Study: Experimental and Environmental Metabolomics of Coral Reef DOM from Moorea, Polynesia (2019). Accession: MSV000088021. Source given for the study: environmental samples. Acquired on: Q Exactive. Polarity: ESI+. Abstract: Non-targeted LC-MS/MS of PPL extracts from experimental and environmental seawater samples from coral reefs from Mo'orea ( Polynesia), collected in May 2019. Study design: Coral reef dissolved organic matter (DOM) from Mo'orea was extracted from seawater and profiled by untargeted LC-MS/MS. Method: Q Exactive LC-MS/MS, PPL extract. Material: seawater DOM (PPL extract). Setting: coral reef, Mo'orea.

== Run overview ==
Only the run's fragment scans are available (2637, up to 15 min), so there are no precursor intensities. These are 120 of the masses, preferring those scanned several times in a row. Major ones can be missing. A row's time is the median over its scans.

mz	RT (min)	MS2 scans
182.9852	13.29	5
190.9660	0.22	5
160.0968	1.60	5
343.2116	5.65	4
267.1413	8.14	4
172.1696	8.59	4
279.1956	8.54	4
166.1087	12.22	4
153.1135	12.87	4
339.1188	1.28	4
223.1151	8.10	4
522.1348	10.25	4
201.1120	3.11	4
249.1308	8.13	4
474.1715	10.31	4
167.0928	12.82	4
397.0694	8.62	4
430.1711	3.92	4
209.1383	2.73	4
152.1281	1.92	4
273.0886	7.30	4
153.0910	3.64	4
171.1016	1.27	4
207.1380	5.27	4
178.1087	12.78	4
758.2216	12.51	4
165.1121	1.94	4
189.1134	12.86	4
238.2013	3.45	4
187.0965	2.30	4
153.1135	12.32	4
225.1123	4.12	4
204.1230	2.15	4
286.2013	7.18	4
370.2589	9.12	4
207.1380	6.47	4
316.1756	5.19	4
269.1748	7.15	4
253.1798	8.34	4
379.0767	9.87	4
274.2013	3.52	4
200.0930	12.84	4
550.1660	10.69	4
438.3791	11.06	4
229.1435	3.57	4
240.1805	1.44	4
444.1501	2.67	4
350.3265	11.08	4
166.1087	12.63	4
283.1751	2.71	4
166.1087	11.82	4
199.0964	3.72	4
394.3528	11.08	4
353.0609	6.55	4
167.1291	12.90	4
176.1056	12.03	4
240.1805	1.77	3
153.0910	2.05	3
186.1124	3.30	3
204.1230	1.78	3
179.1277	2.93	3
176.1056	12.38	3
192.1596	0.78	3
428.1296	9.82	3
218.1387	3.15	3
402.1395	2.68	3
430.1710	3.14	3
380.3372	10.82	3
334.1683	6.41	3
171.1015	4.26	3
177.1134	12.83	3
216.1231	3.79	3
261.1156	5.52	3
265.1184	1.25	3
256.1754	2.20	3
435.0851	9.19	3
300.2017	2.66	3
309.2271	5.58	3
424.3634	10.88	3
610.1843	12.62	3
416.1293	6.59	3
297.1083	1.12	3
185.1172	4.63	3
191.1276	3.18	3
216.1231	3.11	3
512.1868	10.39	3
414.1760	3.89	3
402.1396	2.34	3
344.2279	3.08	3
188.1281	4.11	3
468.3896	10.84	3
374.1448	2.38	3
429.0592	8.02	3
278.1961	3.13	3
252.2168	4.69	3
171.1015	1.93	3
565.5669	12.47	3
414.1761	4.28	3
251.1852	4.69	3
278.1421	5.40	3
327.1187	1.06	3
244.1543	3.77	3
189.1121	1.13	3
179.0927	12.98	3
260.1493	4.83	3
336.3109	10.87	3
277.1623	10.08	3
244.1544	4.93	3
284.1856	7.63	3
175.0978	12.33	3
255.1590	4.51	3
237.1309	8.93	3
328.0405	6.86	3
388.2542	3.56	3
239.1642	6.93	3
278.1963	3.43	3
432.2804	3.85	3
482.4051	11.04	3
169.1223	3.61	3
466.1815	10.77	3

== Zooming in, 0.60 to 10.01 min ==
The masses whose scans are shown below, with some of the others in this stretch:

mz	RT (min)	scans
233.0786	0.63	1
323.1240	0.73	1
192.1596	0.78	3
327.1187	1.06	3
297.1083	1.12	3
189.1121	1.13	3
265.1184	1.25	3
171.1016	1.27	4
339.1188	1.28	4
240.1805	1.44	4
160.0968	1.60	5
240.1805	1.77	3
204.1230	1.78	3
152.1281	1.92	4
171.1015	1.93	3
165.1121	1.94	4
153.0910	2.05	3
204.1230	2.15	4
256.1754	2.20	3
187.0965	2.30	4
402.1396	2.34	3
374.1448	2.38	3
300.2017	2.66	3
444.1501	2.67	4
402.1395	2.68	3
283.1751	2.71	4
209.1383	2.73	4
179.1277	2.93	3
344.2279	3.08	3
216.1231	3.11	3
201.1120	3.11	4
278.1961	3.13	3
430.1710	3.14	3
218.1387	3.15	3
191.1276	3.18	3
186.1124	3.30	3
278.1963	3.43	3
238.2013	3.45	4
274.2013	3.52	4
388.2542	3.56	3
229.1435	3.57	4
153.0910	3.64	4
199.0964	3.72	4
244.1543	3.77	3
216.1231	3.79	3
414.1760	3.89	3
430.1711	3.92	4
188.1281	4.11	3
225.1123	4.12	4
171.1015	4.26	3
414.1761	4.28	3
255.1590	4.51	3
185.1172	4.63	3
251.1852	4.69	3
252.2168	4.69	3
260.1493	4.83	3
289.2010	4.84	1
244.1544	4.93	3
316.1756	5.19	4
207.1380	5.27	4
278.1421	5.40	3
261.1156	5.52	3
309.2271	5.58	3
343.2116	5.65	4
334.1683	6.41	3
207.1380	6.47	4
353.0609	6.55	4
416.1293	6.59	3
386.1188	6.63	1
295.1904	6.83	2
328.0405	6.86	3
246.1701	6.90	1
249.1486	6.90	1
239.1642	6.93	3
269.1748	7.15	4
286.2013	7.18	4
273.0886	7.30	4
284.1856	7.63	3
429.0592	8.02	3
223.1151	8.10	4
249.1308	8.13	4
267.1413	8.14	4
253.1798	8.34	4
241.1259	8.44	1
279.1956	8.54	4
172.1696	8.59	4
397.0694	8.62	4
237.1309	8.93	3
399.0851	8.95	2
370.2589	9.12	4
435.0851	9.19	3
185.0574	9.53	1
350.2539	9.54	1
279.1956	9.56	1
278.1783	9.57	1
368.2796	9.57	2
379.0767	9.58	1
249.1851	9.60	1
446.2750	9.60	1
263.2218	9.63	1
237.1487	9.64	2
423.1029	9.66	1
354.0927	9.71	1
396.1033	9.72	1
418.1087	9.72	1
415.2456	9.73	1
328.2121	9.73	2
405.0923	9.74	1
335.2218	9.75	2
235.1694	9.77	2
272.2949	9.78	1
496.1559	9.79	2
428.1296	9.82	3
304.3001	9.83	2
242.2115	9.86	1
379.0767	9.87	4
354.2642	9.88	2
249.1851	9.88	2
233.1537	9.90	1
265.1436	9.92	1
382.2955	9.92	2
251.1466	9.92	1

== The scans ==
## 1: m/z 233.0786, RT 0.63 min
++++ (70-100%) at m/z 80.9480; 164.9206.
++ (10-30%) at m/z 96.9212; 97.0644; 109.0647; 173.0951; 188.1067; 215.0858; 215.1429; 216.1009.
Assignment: Ion formula probably C11H14NaO4+. The call may need more than this one scan.

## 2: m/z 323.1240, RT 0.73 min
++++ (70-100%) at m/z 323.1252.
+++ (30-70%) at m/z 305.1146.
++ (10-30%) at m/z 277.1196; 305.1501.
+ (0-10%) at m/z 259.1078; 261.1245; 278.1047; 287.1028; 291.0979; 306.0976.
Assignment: Composition C15H19N2O6+; not identified further.
Peaks:
323.1252: precursor
306.0976: C15H16NO6+ (loss of NH3)
291.0979: C14H15N2O5+ (loss of CH4O)
287.1028: C15H15N2O4+ (loss of 2 H2O)
261.1245: C14H17N2O3+ (loss of CH2O3)
259.1078: C14H15N2O3+ (loss of CH2O2 + H2O)

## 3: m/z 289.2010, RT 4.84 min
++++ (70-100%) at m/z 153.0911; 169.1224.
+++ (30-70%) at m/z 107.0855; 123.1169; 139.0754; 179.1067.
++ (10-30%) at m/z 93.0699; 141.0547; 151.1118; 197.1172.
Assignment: C15H29O5+; most likely C15H28O5 as [M+H]+. No structure assigned.
Peaks:
169.1224: C10H17O2+
153.0911: C9H13O2+
151.1118: C10H15O+
141.0547: C7H9O3+
139.0754: C8H11O2+
123.1169: C9H15+
107.0855: C8H11+
93.0699: C7H9+

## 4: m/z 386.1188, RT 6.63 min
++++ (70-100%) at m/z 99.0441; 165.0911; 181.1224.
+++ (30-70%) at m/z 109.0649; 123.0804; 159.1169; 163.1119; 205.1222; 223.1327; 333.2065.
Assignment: Fragments with one fitting formula: 165.0911 C10H13O2+, 163.1119 C11H15O+, 159.1169 C12H15+, 109.0649 C7H9O+, 99.0441 C5H7O2+. Tentative formulas, best first: C15H20N3O9+ 0.17. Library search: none.

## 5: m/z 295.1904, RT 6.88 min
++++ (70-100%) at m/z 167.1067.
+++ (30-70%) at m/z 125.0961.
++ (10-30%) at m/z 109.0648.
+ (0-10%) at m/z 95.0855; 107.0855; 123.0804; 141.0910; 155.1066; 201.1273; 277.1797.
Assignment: C17H27O4+; most likely C17H26O4 as [M+H]+. No structure assigned.
Peaks:
277.1797: C17H25O3+ (loss of H2O)
201.1273: C14H17O+
167.1067: C10H15O2+
155.1066: C9H15O2+
141.0910: C8H13O2+
125.0961: C8H13O+
109.0648: C7H9O+
107.0855: C8H11+
95.0855: C7H11+

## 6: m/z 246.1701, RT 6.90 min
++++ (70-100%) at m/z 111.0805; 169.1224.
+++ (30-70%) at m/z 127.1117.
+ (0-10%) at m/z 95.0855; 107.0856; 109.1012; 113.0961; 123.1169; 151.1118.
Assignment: Composition C12H24NO4+; not identified further.
Peaks:
169.1224: C10H17O2+ (loss of C2H7NO2)
151.1118: C10H15O+
127.1117: C8H15O+
123.1169: C9H15+
111.0805: C7H11O+
109.1012: C8H13+
95.0855: C7H11+

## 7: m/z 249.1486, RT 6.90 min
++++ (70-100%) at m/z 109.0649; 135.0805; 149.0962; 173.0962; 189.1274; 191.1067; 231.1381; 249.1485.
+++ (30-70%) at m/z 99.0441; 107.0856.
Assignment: Composition C15H21O3+; not identified further.
Peaks:
249.1485: precursor
231.1381: C15H19O2+ (loss of H2O)
191.1067: C12H15O2+ (loss of C3H6O)
189.1274: C13H17O+ (loss of C2H4O2)
173.0962: C12H13O+ (loss of C3H8O2)
149.0962: C10H13O+
135.0805: C9H11O+
109.0649: C7H9O+
107.0856: C8H11+
99.0441: C5H7O2+

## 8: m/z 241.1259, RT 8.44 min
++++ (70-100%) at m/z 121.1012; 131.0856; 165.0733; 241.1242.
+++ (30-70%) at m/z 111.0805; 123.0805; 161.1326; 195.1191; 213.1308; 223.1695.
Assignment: Neutral losses: CO to 213.1308. Tentative formulas, best first: C13H21O2S+ 0.83. Under C13H21O2S+: peaks explained: 213.1308 C12H21OS+, 165.0733 C10H13S+, 161.1326 C12H17+, 131.0856 C10H11+, 111.0805 C7H11O+. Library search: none.

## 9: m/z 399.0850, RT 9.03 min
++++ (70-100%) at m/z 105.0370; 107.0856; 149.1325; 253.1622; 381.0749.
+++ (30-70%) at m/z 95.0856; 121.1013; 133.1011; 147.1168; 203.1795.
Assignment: Neutral losses: H2O to 381.0749. Fragments with one fitting formula: 149.1325 C11H17+, 147.1168 C11H15+, 107.0856 C8H11+, 95.0856 C7H11+. Formula: undetermined. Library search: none.

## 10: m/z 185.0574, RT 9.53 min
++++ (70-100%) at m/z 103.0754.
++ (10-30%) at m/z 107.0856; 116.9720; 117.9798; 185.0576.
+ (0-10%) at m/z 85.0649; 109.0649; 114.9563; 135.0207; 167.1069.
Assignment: Composition C10H10NaO2+; not identified further. Another ion of the same compound would help confirm this. Much of the strong signal is not assigned to this ion.

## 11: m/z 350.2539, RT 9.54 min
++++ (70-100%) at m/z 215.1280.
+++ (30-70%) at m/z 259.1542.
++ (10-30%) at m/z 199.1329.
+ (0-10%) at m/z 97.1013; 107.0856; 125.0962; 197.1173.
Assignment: Composition C17H36NO6+; not identified further. Much of the strong signal is not assigned to this ion.

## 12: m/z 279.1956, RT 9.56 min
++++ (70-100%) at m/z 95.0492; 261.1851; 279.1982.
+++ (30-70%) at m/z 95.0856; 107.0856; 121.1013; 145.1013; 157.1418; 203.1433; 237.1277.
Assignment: Neutral losses: H2O to 261.1851. Fragments with one fitting formula: 145.1013 C11H13+, 107.0856 C8H11+, 95.0856 C7H11+, 95.0492 C6H7O+. Formula: undetermined. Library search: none.

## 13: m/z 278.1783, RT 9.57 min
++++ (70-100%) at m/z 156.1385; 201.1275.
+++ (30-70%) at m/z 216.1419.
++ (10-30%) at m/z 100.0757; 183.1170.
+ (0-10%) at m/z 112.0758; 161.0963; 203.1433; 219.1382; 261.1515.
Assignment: Ion formula probably C13H28NO3S+. A better scan would help confirm this.
Peaks:
261.1515: C13H25O3S+ (loss of NH3)
216.1419: C11H22NOS+ (loss of C2H6O2)
156.1385: C9H18NO+
112.0758: C6H10NO+
100.0757: C5H10NO+

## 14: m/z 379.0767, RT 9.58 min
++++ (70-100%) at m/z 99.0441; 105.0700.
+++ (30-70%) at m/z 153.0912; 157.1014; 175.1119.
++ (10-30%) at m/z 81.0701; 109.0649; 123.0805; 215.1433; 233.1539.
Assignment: Fragments with one fitting formula: 157.1014 C12H13+, 153.0912 C9H13O2+, 109.0649 C7H9O+, 105.0700 C8H9+, 99.0441 C5H7O2+, 81.0701 C6H9+. Tentative formulas, best first: C16H20BrN4O2+ 0.45; C16H15N2O9+ 0.30; C19H20ClO4S+ 0.12. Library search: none.

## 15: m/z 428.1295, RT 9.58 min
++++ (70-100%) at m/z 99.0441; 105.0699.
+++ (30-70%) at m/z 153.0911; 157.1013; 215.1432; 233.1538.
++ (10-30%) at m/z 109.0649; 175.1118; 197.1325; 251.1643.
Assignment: Fragments with one fitting formula: 157.1013 C12H13+, 153.0911 C9H13O2+, 109.0649 C7H9O+, 105.0699 C8H9+, 99.0441 C5H7O2+. Formula: undetermined. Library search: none.

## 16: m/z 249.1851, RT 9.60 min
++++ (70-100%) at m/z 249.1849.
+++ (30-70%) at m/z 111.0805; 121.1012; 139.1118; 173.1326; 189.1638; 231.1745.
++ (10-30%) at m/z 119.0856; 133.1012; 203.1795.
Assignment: C16H25O2+; most likely C16H24O2 as [M+H]+. No structure assigned.
Peaks:
249.1849: precursor
231.1745: C16H23O+ (loss of H2O)
203.1795: C15H23+ (loss of CH2O2)
189.1638: C14H21+ (loss of C2H4O2)
173.1326: C13H17+ (loss of C3H8O2)
139.1118: C9H15O+
119.0856: C9H11+
111.0805: C7H11O+

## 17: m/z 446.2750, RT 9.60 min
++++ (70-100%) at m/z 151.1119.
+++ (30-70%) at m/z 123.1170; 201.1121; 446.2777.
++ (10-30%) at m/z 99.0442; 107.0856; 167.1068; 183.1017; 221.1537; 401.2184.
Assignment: Neutral losses: C2H7N to 401.2184. Tentative formulas, best first: C22H40NO8+ 0.88. Under C22H40NO8+: fragment formulas: 401.2184 C20H33O8+, 221.1537 C14H21O2+, 201.1121 C10H17O4+, 183.1017 C10H15O3+, 167.1068 C10H15O2+, 151.1119 C10H15O+, 123.1170 C9H15+, 107.0856 C8H11+, 99.0442 C5H7O2+. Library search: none.

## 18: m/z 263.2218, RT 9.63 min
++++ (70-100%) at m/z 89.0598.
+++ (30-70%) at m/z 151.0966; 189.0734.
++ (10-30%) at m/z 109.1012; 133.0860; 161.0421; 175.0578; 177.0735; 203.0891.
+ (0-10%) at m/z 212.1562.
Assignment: Tentatively 2-[2-(2-octoxyethoxy)ethoxy]ethanol, CCCCCCCCOCCOCCOCCO or a related isomer (C14H30O4, [M+H]+). Likely class: Organooxygen compounds.
Ranked candidates for C14H30O4 [M+H]+:
2-[2-(2-octoxyethoxy)ethoxy]ethanol, CCCCCCCCOCCOCCOCCO: 14%
something else: 86%
Peaks:
151.0966: C6H15O4+
109.1012: C8H13+

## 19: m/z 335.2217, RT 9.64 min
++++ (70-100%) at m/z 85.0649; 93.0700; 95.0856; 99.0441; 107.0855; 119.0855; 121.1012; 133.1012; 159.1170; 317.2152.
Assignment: Composition C20H31O4+; not identified further.
Peaks:
159.1170: C12H15+
119.0855: C9H11+
107.0855: C8H11+
99.0441: C5H7O2+
95.0856: C7H11+
93.0700: C7H9+
85.0649: C5H9O+

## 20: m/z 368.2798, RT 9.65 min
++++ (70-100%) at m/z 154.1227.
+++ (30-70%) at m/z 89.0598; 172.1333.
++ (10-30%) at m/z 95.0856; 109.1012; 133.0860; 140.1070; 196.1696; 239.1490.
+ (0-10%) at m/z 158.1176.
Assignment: Composition C21H38NO4+; not identified further.
Peaks:
196.1696: C12H22NO+
172.1333: C9H18NO2+
158.1176: C8H16NO2+
154.1227: C9H16NO+
140.1070: C8H14NO+
109.1012: C8H13+
95.0856: C7H11+

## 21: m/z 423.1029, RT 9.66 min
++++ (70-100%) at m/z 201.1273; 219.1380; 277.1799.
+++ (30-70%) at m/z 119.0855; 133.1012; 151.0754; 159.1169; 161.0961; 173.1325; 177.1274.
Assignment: Fragments with one fitting formula: 173.1325 C13H17+, 159.1169 C12H15+, 151.0754 C9H11O2+, 119.0855 C9H11+. Formula: undetermined. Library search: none.

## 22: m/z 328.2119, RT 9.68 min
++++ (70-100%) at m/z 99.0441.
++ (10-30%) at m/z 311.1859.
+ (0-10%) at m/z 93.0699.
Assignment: C17H30NO5+; most likely C17H26O5 as [M+NH4]+. No structure assigned. Likely class: Carboxylic acids and derivatives.
Peaks:
311.1859: C17H27O5+ (loss of NH3)
99.0441: C5H7O2+
93.0699: C7H9+

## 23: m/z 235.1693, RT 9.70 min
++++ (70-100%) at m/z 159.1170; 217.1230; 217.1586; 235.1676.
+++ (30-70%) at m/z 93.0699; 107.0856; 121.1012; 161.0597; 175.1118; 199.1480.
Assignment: Composition C15H23O2+; not identified further.
Peaks:
235.1676: precursor
217.1586: C15H21O+ (loss of H2O)
199.1480: C15H19+ (loss of 2 H2O)
175.1118: C12H15O+ (loss of C3H8O)
159.1170: C12H15+ (loss of C3H8O2)
107.0856: C8H11+
93.0699: C7H9+

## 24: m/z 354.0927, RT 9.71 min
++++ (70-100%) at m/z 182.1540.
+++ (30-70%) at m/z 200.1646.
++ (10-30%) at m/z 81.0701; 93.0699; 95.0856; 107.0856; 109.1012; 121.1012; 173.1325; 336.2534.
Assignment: Fragments with one fitting formula: 109.1012 C8H13+, 107.0856 C8H11+, 95.0856 C7H11+, 93.0699 C7H9+, 81.0701 C6H9+. Formula: undetermined. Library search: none.

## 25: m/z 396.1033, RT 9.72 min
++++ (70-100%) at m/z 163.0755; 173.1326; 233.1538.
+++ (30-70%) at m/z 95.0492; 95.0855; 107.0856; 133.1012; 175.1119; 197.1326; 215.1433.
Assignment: Fragments with one fitting formula: 173.1326 C13H17+, 107.0856 C8H11+, 95.0855 C7H11+, 95.0492 C6H7O+. Tentative formulas, best first: C19H23ClNO4S+ 0.21. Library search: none.

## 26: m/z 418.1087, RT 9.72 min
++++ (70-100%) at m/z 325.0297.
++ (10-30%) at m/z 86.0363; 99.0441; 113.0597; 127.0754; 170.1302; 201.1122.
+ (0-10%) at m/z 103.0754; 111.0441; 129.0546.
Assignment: Fragments with one fitting formula: 129.0546 C6H9O3+, 127.0754 C7H11O2+, 113.0597 C6H9O2+, 111.0441 C6H7O2+, 103.0754 C5H11O2+, 99.0441 C5H7O2+. Tentative formulas, best first: C15H20N3O11+ 0.13. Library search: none.

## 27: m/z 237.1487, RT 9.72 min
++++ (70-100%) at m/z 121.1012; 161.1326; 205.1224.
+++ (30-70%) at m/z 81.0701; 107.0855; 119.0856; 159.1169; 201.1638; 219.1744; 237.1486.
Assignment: Composition C14H21O3+; not identified further.
Peaks:
237.1486: precursor
205.1224: C13H17O2+ (loss of CH4O)
161.1326: C12H17+ (loss of C2H4O3)
159.1169: C12H15+ (loss of C2H6O3)
119.0856: C9H11+
107.0855: C8H11+
81.0701: C6H9+

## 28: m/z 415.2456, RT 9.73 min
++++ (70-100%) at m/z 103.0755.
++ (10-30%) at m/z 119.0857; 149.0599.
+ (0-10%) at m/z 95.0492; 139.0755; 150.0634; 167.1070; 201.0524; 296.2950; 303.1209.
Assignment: Likely bis(2-butoxyethyl) 2-(3-hydroxybutoxy)ethyl phosphate, CCCCOCCOP(=O)(OCCOCCCC)OCCOCCC(C)O or a close isomer (C18H39O8P, [M+H]+). Likely class: Organic phosphoric acids and derivatives. A better scan would help confirm this.
Peaks:
303.1209: C10H24O8P+
201.0524: C5H14O6P+
167.1070: C10H15O2+
149.0599: C9H9O2+
139.0755: C8H11O2+
119.0857: C9H11+
103.0755: C5H11O2+
95.0492: C6H7O+

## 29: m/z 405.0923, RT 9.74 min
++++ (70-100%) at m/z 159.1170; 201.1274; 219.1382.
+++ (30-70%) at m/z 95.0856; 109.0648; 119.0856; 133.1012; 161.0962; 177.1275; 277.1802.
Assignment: Fragments with one fitting formula: 159.1170 C12H15+, 119.0856 C9H11+, 109.0648 C7H9O+, 95.0856 C7H11+. Formula: undetermined. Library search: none.

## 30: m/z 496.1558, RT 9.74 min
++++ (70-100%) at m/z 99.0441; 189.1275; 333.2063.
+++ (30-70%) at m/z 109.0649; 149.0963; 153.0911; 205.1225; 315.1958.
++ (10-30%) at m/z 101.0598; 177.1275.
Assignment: Fragments with one fitting formula: 153.0911 C9H13O2+, 149.0963 C10H13O+, 109.0649 C7H9O+, 101.0598 C5H9O2+, 99.0441 C5H7O2+. Formula: undetermined. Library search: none.

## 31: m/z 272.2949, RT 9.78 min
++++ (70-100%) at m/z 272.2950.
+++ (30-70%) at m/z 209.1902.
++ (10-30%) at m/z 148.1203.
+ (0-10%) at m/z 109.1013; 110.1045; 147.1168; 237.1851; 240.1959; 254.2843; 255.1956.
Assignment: Ion formula probably C17H38NO+.

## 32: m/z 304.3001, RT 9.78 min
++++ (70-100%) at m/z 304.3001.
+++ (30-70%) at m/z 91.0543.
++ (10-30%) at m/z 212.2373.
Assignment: Benzododecinium, CCCCCCCCCCCC[N+](C)(C)Cc1ccccc1 or a close isomer (C21H38N, [M]+). Likely class: Benzene and substituted derivatives.
Peaks:
304.3001: precursor
212.2373: C14H30N+ (loss of C7H8)
91.0543: C7H7+

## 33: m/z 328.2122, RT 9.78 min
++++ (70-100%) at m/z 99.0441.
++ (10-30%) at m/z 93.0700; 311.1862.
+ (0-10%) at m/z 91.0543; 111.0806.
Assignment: C17H30NO5+; most likely C17H26O5 as [M+NH4]+. No structure assigned. Likely class: Carboxylic acids and derivatives.
Peaks:
311.1862: C17H27O5+ (loss of NH3)
99.0441: C5H7O2+
93.0700: C7H9+

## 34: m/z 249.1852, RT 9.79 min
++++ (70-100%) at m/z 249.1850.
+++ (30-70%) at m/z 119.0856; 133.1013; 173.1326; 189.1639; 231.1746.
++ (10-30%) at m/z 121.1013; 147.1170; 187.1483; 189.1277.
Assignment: Composition C16H25O2+; not identified further.
Peaks:
249.1850: precursor
231.1746: C16H23O+ (loss of H2O)
189.1639: C14H21+ (loss of C2H4O2)
189.1277: C13H17O+ (loss of C3H8O)
187.1483: C14H19+ (loss of C2H6O2)
173.1326: C13H17+ (loss of C3H8O2)
147.1170: C11H15+
119.0856: C9H11+

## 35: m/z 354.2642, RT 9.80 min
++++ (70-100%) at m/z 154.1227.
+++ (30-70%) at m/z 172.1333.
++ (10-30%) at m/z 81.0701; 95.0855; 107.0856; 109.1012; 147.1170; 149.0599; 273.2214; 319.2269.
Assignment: Composition C20H36NO4+; not identified further.
Peaks:
319.2269: C20H31O3+ (loss of H2O + NH3)
273.2214: C19H29O+
172.1333: C9H18NO2+
154.1227: C9H16NO+
149.0599: C9H9O2+
147.1170: C11H15+
109.1012: C8H13+
107.0856: C8H11+
95.0855: C7H11+
81.0701: C6H9+

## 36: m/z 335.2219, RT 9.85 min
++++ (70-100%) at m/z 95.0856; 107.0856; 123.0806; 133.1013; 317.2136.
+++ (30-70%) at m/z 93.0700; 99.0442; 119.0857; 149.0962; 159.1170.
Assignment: Composition C20H31O4+; not identified further.
Peaks:
159.1170: C12H15+
149.0962: C10H13O+
119.0857: C9H11+
107.0856: C8H11+
99.0442: C5H7O2+
95.0856: C7H11+
93.0700: C7H9+

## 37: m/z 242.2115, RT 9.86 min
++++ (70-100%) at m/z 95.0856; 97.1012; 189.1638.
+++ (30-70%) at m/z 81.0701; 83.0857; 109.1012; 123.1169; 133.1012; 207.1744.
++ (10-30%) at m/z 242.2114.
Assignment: Composition C14H28NO2+; not identified further.
Peaks:
242.2114: precursor
207.1744: C14H23O+ (loss of H2O + NH3)
189.1638: C14H21+ (loss of 2 H2O + NH3)
123.1169: C9H15+
109.1012: C8H13+
97.1012: C7H13+
95.0856: C7H11+
83.0857: C6H11+
81.0701: C6H9+

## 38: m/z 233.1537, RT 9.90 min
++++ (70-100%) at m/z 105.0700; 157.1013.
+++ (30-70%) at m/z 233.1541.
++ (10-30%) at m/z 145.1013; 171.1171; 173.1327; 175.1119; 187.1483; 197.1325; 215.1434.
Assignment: Composition C15H21O2+; not identified further.
Peaks:
233.1541: precursor
215.1434: C15H19O+ (loss of H2O)
197.1325: C15H17+ (loss of 2 H2O)
187.1483: C14H19+ (loss of CH2O2)
175.1119: C12H15O+ (loss of C3H6O)
173.1327: C13H17+ (loss of C2H4O2)
171.1171: C13H15+ (loss of C2H6O2)
157.1013: C12H13+ (loss of C3H8O2)
145.1013: C11H13+ (loss of C4H8O2)
105.0700: C8H9+

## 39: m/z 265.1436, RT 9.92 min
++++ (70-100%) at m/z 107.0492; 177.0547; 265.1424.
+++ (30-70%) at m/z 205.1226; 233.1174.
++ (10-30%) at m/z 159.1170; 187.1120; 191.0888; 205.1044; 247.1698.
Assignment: Composition C15H21O4+; not identified further.
Peaks:
265.1424: precursor
233.1174: C14H17O3+ (loss of CH4O)
205.1226: C13H17O2+ (loss of C2H4O2)
187.1120: C13H15O+ (loss of C2H6O3)
177.0547: C10H9O3+ (loss of C5H12O)
159.1170: C12H15+
107.0492: C7H7O+

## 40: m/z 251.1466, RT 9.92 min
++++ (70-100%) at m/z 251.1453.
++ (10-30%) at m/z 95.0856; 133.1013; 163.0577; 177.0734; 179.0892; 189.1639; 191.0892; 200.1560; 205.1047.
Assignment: Ion formula probably C15H23OS+.
Peaks:
251.1453: precursor
205.1047: C13H17S+ (loss of C2H6O)
200.1560: C15H20+•
191.0892: C12H15S+ (loss of C3H8O)
189.1639: C14H21+ (loss of CH2OS)
179.0892: C11H15S+ (loss of C4H8O)
177.0734: C11H13S+ (loss of C4H10O)
163.0577: C10H11S+ (loss of C5H12O)
95.0856: C7H11+

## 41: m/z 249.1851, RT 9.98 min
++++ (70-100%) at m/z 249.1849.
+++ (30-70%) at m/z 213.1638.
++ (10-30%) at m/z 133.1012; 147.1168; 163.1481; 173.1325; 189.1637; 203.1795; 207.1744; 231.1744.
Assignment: Composition C16H25O2+; not identified further.
Peaks:
249.1849: precursor
231.1744: C16H23O+ (loss of H2O)
213.1638: C16H21+ (loss of 2 H2O)
207.1744: C14H23O+ (loss of C2H2O)
203.1795: C15H23+ (loss of CH2O2)
189.1637: C14H21+ (loss of C2H4O2)
173.1325: C13H17+ (loss of C3H8O2)
163.1481: C12H19+ (loss of C4H6O2)
147.1168: C11H15+

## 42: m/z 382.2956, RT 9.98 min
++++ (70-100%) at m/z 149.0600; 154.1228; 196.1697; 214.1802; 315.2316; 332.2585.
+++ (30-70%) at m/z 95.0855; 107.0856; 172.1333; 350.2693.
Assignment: Ion formula probably C22H40NO4+.
Peaks:
350.2693: C21H36NO3+ (loss of CH4O)
332.2585: C21H34NO2+
315.2316: C21H31O2+
214.1802: C12H24NO2+
196.1697: C12H22NO+
172.1333: C9H18NO2+
154.1228: C9H16NO+
149.0600: C9H9O2+
107.0856: C8H11+
95.0855: C7H11+

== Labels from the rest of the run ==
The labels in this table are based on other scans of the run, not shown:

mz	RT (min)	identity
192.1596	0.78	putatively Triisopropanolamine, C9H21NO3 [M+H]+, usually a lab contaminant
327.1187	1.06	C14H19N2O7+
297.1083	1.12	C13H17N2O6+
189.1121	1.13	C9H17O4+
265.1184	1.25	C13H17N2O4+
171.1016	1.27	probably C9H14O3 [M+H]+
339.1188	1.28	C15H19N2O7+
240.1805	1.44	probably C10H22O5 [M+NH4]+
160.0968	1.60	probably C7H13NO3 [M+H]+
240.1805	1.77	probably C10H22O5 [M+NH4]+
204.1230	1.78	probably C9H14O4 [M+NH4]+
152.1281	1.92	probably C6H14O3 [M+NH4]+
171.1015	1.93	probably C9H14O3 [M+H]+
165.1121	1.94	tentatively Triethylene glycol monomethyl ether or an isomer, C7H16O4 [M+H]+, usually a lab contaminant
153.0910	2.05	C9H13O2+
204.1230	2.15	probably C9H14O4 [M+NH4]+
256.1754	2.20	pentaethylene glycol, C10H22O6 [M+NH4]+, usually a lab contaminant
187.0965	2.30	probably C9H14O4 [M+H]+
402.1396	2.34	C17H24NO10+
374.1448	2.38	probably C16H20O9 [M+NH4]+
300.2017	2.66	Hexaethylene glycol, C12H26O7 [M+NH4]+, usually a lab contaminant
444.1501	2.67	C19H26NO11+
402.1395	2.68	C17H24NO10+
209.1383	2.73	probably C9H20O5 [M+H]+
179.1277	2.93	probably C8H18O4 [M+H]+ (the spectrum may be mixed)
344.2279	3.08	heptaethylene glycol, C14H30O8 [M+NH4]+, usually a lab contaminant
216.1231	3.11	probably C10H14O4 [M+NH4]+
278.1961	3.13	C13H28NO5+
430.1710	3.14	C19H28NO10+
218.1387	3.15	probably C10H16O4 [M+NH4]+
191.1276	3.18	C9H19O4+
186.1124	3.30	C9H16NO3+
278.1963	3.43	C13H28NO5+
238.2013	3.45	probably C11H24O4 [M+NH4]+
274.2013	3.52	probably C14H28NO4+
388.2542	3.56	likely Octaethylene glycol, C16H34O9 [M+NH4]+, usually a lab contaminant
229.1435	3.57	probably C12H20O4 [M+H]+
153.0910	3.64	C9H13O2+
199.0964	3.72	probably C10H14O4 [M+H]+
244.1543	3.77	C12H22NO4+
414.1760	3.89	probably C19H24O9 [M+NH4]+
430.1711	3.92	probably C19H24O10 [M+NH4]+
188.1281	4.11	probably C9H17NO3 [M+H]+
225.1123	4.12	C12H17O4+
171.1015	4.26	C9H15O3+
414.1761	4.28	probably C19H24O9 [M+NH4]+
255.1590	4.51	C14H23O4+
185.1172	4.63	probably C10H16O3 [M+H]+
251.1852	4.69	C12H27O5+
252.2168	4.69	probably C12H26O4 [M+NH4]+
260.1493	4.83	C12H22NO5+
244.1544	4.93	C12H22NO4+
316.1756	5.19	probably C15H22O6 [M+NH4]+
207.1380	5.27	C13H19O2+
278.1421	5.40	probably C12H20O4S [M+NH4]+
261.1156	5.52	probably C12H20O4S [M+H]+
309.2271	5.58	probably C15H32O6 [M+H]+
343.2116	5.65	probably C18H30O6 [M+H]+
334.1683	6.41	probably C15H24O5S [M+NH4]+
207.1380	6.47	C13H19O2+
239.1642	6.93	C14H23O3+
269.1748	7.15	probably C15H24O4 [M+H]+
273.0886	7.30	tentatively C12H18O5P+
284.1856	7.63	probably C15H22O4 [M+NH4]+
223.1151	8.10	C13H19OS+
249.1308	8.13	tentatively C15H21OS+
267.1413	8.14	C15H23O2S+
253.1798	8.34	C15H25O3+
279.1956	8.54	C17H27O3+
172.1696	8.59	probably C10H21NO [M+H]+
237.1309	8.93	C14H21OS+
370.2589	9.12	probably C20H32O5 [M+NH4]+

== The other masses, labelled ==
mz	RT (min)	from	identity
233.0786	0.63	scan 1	tentatively C11H14NaO4+
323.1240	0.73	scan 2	C15H19N2O6+
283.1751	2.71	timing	probably [M+H]+ of the molecule that gives 300.2017 (Hexaethylene glycol), usually a lab contaminant
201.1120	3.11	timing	probably [M+H]+ of the molecule that gives 218.1387 (C10H16O4)
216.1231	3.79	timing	probably [M+NH4]+ of the molecule that gives 199.0964 (C10H14O4)
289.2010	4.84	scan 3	probably C15H28O5 [M+H]+
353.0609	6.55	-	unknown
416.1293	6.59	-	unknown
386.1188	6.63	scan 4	unknown
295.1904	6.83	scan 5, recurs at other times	probably C17H26O4 [M+H]+ (perhaps background, or a peak's tail)
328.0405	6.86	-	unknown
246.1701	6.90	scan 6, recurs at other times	C12H24NO4+ (perhaps background, or a peak's tail)
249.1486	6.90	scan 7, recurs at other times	C15H21O3+ (perhaps background, or a peak's tail)
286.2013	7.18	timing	probably [M+NH4]+ of the molecule that gives 269.1748 (C15H24O4)
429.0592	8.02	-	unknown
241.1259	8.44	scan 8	unknown
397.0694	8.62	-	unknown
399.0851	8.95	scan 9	unknown
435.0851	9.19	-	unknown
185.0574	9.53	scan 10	probably C10H10NaO2+ (the spectrum may be mixed)
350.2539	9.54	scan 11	probably C17H36NO6+ (the spectrum may be mixed)
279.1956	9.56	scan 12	unknown
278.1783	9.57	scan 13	tentatively C13H28NO3S+
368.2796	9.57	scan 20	C21H38NO4+
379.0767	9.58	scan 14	unknown
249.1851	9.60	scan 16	probably C16H24O2 [M+H]+
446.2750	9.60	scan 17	unknown
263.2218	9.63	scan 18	tentatively 2-[2-(2-octoxyethoxy)ethoxy]ethanol or an isomer, C14H30O4 [M+H]+, usually a lab contaminant
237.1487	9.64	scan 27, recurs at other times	C14H21O3+ (perhaps background, or a peak's tail)
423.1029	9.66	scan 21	unknown
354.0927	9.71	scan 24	unknown
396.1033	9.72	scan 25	unknown
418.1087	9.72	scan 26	unknown
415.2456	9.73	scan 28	likely bis(2-butoxyethyl) 2-(3-hydroxybutoxy)ethyl phosphate or an isomer, C18H39O8P [M+H]+, usually a lab contaminant
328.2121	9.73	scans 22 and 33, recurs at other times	probably C17H26O5 [M+NH4]+ (perhaps background, or a peak's tail)
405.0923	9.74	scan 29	unknown
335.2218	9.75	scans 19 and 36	C20H31O4+
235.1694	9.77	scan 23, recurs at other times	C15H23O2+ (perhaps background, or a peak's tail)
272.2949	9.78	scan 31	tentatively C17H38NO+
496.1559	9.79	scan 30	unknown
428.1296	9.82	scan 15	unknown
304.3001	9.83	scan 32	Benzododecinium or an isomer, C21H38N [M]+, usually a lab contaminant
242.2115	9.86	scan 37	C14H28NO2+
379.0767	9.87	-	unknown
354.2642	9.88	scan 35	C20H36NO4+
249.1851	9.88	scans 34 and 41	C16H25O2+
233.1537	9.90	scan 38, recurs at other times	C15H21O2+ (perhaps background, or a peak's tail)
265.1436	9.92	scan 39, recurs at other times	C15H21O4+ (perhaps background, or a peak's tail)
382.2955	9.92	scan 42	tentatively C22H40NO4+
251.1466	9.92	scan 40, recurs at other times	tentatively C15H23OS+ (perhaps background, or a peak's tail)

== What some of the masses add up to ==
- At 2.66 min, 2 masses probably come from one molecule, Hexaethylene glycol (C12H26O7), usually a lab contaminant: 300.2017 [M+NH4]+ and 283.1751 [M+H]+.
- At 3.15 min, 2 masses probably come from one molecule, C10H16O4: 218.1387 [M+NH4]+ and 201.1120 [M+H]+.
- At 3.72 min, 2 masses probably come from one molecule, C10H14O4: 199.0964 [M+H]+ and 216.1231 [M+NH4]+.
- At 7.15 min, 2 masses probably come from one molecule, C15H24O4: 269.1748 [M+H]+ and 286.2013 [M+NH4]+.